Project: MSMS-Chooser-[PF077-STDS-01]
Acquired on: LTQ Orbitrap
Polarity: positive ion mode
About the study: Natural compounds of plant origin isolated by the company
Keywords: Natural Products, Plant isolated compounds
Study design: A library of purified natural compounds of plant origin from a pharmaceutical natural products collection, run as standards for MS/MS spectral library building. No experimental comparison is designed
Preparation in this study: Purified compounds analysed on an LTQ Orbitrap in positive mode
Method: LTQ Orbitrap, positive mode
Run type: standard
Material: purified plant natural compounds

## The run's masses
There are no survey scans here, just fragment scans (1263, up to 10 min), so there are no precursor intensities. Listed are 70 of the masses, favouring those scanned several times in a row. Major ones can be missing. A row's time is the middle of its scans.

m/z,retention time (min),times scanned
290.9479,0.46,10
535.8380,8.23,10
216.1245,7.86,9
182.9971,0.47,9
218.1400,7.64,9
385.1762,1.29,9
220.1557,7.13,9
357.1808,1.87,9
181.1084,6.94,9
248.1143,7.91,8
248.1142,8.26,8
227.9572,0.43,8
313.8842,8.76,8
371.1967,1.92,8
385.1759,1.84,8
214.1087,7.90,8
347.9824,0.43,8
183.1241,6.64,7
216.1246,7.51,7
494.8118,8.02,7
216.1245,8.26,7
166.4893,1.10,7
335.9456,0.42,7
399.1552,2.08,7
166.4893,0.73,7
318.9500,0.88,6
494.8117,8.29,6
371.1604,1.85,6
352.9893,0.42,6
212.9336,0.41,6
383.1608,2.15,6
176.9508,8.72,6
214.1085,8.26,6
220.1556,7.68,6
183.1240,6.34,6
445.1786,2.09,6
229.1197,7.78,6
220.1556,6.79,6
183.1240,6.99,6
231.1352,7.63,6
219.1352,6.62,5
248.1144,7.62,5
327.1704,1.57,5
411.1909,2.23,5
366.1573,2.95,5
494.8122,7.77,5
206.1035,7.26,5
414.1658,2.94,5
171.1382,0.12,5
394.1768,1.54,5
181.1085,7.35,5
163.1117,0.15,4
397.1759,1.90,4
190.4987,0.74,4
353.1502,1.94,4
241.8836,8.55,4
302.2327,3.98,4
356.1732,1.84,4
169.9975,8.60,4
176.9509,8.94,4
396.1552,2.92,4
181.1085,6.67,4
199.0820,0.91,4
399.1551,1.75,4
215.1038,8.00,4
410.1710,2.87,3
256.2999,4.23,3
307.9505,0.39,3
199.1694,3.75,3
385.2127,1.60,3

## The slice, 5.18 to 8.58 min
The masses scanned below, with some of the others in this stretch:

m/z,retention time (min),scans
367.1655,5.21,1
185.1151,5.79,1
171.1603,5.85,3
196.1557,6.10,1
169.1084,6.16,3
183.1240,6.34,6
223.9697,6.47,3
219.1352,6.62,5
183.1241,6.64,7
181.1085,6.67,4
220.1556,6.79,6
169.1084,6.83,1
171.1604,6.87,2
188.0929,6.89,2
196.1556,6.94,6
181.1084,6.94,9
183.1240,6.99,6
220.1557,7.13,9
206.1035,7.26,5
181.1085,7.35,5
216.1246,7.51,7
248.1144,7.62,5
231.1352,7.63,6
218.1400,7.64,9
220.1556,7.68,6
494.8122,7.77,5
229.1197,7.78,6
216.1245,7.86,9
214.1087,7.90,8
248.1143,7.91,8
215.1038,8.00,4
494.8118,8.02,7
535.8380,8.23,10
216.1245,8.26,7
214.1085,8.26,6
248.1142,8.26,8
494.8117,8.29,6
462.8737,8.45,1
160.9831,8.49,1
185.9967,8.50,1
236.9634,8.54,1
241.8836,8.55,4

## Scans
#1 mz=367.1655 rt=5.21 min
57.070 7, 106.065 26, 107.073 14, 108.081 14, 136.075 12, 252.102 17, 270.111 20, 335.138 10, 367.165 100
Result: [M+H]+ of C21H22N2O4; probably picralinal, CC=C1CN2C3CC45c6ccccc6NC4(O3)C2CC1C5(C=O)C(=O)OC or a near isomer. (p = 0.76). Class: Corynanthean-type alkaloids.
Structure candidates for C21H22N2O4 [M+H]+, most likely first:
picralinal, CC=C1CN2C3CC45c6ccccc6NC4(O3)C2CC1C5(C=O)C(=O)OC (28%)
something else (72%)
Peaks:
m/z 57.070 C4H9+
m/z 106.065 C7H8N+
m/z 108.081 C7H10N+
m/z 136.075 C8H10NO+
m/z 252.102 C16H14NO2+
m/z 270.111 C16H16NO3+ loss of C5H7NO
m/z 335.138 C20H19N2O3+ loss of CH4O
m/z 367.165 C21H23N2O4+ (precursor)

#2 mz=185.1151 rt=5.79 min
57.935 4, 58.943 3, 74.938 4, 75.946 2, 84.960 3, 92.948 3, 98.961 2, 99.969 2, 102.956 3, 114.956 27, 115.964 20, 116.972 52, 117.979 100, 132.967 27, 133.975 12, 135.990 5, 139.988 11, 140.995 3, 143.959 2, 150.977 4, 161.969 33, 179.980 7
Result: Reads as inorganic or metal-containing ion. (p = 0.80)

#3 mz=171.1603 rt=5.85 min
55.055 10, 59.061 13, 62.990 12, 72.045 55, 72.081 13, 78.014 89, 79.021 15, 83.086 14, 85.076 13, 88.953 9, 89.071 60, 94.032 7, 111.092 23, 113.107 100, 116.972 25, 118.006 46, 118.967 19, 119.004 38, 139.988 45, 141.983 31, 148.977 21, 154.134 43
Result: Likely formula C8H18N4 ([M+H]+, ion C8H19N4+). Some main peaks are unassigned, so the spectrum may be mixed.

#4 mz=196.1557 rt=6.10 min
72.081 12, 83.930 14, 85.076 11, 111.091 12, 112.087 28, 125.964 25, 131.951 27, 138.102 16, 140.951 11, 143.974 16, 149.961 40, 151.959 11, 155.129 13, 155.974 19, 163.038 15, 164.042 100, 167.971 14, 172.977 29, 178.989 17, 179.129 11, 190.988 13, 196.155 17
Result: Tentative composition C9H18N5+. Some main peaks are unassigned, so the spectrum may be mixed.

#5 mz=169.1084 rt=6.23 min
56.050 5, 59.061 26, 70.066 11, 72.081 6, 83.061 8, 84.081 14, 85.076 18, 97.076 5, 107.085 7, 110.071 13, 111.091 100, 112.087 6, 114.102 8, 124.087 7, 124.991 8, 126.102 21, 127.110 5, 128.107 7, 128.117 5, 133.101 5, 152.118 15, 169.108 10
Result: Ion formula C7H13N4O+; adduct and structure open. (p = 0.98).
Peaks:
m/z 56.050 C3H6N+
m/z 59.061 C2H7N2+
m/z 70.066 C4H8N+ loss of C3H5N3O
m/z 72.081 C4H10N+ loss of C3H3N3O
m/z 83.061 C4H7N2+ loss of C3H6N2O
m/z 84.081 C5H10N+ loss of C2H3N3O
m/z 85.076 C4H9N2+ loss of C3H4N2O
m/z 97.076 C5H9N2+ loss of C2H4N2O
m/z 110.071 C5H8N3+ loss of C2H5NO
m/z 111.091 C6H11N2+ loss of CH2N2O
m/z 112.087 C5H10N3+ loss of C2H3NO
m/z 114.102 C5H12N3+ loss of C2HNO
m/z 124.087 C6H10N3+ loss of CH3NO
m/z 126.102 C6H12N3+ loss of HNCO
m/z 169.108 C7H13N4O+ (precursor)

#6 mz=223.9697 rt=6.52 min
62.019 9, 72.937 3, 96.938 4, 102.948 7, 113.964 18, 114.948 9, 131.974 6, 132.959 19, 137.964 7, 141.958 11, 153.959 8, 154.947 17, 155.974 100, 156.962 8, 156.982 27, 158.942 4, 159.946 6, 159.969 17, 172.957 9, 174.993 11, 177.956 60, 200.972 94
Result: Reads as inorganic or metal-containing ion. (p = 0.80)

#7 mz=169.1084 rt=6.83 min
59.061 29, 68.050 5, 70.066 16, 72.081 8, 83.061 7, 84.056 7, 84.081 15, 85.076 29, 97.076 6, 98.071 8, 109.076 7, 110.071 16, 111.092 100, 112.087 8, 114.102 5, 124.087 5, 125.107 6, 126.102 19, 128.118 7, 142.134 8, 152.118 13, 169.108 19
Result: Ion formula C7H13N4O+; adduct and structure open. (p = 0.98).
Peaks:
m/z 59.061 C2H7N2+
m/z 68.050 C4H6N+
m/z 70.066 C4H8N+ loss of C3H5N3O
m/z 72.081 C4H10N+ loss of C3H3N3O
m/z 83.061 C4H7N2+ loss of C3H6N2O
m/z 84.056 C3H6N3+ loss of C4H7NO
m/z 84.081 C5H10N+ loss of C2H3N3O
m/z 85.076 C4H9N2+ loss of C3H4N2O
m/z 97.076 C5H9N2+ loss of C2H4N2O
m/z 98.071 C4H8N3+ loss of C3H5NO
m/z 109.076 C6H9N2+ loss of CH4N2O
m/z 110.071 C5H8N3+ loss of C2H5NO
m/z 111.092 C6H11N2+ loss of CH2N2O
m/z 112.087 C5H10N3+ loss of C2H3NO
m/z 114.102 C5H12N3+ loss of C2HNO
m/z 124.087 C6H10N3+ loss of CH3NO
m/z 126.102 C6H12N3+ loss of HNCO
m/z 169.108 C7H13N4O+ (precursor)

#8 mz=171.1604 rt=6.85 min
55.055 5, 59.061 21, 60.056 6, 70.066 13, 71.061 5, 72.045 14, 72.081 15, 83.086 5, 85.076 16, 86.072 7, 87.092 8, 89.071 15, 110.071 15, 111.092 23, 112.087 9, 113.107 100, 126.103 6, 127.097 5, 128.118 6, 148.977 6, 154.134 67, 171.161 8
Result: Likely formula C8H18N4 ([M+H]+, ion C8H19N4+). (p = 0.84).
Peaks:
m/z 55.055 C4H7+
m/z 59.061 C2H7N2+
m/z 70.066 C4H8N+
m/z 71.061 C3H7N2+
m/z 72.081 C4H10N+ loss of C4H9N3
m/z 83.086 C6H11+ loss of C2H8N4
m/z 85.076 C4H9N2+ loss of C4H10N2
m/z 86.072 C3H8N3+ loss of C5H11N
m/z 87.092 C4H11N2+ loss of C4H8N2
m/z 111.092 C6H11N2+ loss of C2H8N2
m/z 112.087 C5H10N3+ loss of C3H9N
m/z 113.107 C6H13N2+ loss of C2H6N2
m/z 126.103 C6H12N3+ loss of C2H7N
m/z 127.097 C5H11N4+ loss of C3H8
m/z 128.118 C6H14N3+ loss of C2H5N
m/z 154.134 C8H16N3+ loss of NH3
m/z 171.161 C8H19N4+ (precursor)

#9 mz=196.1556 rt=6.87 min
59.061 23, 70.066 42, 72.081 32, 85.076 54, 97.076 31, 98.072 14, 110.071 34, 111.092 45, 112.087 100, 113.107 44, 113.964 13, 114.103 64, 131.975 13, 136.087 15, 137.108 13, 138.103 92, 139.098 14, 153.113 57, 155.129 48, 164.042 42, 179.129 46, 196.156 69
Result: Ion formula C9H18N5+; adduct and structure open. (p = 0.98).
Peaks:
m/z 59.061 C2H7N2+
m/z 70.066 C4H8N+
m/z 72.081 C4H10N+
m/z 85.076 C4H9N2+
m/z 97.076 C5H9N2+ loss of C4H9N3
m/z 98.072 C4H8N3+ loss of C5H10N2
m/z 110.071 C5H8N3+ loss of C4H10N2
m/z 111.092 C6H11N2+ loss of C3H7N3
m/z 112.087 C5H10N3+ loss of C4H8N2
m/z 113.107 C6H13N2+ loss of C3H5N3
m/z 114.103 C5H12N3+ loss of C4H6N2
m/z 136.087 C7H10N3+ loss of C2H8N2
m/z 137.108 C8H13N2+ loss of CH5N3
m/z 138.103 C7H12N3+ loss of C2H6N2
m/z 139.098 C6H11N4+ loss of C3H7N
m/z 153.113 C7H13N4+ loss of C2H5N
m/z 155.129 C7H15N4+ loss of C2H3N
m/z 179.129 C9H15N4+ loss of NH3
m/z 196.156 C9H18N5+ (precursor)

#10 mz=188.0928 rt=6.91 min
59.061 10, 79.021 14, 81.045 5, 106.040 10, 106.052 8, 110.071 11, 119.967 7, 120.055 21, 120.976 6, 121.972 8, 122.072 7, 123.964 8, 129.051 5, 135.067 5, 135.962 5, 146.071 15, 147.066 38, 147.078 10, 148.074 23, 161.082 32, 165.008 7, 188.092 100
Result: Ion formula C9H10N5+; adduct and structure open. (p = 0.99).
Peaks:
m/z 81.045 C4H5N2+
m/z 106.040 C5H4N3+ loss of C4H6N2
m/z 110.071 C5H8N3+ loss of C4H2N2
m/z 120.055 C6H6N3+ loss of C3H4N2
m/z 122.072 C6H8N3+ loss of C3H2N2
m/z 135.067 C6H7N4+ loss of C3H3N
m/z 146.071 C8H8N3+ loss of CH2N2
m/z 147.066 C7H7N4+ loss of C2H3N
m/z 161.082 C8H9N4+ loss of HCN
m/z 188.092 C9H10N5+ (precursor)

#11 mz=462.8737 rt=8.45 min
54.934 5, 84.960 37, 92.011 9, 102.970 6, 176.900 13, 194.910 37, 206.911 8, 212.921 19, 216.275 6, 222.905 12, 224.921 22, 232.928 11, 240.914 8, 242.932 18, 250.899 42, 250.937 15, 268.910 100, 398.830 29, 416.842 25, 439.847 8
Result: Reads as inorganic or metal-containing ion. (p = 0.80)

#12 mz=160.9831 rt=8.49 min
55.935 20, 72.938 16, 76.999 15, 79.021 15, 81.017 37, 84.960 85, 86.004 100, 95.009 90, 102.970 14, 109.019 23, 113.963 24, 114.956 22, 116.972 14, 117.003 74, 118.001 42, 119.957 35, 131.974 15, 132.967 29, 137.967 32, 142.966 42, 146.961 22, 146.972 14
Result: Precursor loses HPO3 to 81.017. No formula scored well. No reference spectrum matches.

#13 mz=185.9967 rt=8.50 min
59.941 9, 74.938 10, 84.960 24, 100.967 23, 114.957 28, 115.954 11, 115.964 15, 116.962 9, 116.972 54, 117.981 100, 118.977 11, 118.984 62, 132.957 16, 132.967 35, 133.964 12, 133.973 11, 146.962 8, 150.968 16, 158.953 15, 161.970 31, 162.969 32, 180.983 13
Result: Reads as inorganic or metal-containing ion. (p = 0.80)

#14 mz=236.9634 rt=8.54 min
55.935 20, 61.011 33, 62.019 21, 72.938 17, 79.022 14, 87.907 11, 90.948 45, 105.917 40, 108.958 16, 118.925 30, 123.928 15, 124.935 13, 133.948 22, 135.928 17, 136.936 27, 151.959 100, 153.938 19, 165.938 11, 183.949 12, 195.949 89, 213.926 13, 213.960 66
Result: Reads as inorganic or metal-containing ion. (p = 0.80)

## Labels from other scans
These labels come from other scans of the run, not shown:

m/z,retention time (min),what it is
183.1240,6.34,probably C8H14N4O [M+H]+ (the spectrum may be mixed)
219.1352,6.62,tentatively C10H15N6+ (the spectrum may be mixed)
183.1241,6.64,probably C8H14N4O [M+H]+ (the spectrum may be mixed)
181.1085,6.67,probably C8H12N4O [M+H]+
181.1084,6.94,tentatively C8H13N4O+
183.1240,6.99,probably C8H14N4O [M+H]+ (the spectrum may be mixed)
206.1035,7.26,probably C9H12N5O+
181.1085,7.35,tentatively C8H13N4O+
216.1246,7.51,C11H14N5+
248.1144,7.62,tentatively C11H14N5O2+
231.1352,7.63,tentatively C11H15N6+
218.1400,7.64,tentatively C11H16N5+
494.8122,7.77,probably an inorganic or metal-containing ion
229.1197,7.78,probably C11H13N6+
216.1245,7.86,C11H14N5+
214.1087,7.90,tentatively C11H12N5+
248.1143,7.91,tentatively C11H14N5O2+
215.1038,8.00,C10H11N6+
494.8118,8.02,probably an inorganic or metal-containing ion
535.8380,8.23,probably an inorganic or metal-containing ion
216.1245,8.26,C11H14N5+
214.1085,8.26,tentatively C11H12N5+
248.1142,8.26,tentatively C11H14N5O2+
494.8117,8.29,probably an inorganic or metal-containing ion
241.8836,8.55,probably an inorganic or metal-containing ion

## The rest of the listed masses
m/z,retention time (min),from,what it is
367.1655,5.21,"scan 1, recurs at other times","likely picralinal or an isomer, C21H22N2O4 [M+H]+ (perhaps background, or a peak's tail)"
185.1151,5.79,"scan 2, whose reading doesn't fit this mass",unknown
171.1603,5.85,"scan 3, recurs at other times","probably C8H18N4 [M+H]+ (the spectrum may be mixed) (perhaps background, or a peak's tail)"
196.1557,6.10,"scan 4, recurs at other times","tentatively C9H18N5+ (the spectrum may be mixed) (perhaps background, or a peak's tail)"
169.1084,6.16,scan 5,C7H13N4O+
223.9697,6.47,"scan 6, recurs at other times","probably an inorganic or metal-containing ion (perhaps background, or a peak's tail)"
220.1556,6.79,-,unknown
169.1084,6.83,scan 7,C7H13N4O+
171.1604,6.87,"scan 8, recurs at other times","probably C8H18N4 [M+H]+ (perhaps background, or a peak's tail)"
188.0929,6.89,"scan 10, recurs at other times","C9H10N5+ (perhaps background, or a peak's tail)"
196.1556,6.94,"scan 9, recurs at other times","C9H18N5+ (perhaps background, or a peak's tail)"
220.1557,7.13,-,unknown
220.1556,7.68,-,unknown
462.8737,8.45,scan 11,probably an inorganic or metal-containing ion
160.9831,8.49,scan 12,unknown
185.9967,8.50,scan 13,probably an inorganic or metal-containing ion
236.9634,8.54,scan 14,probably an inorganic or metal-containing ion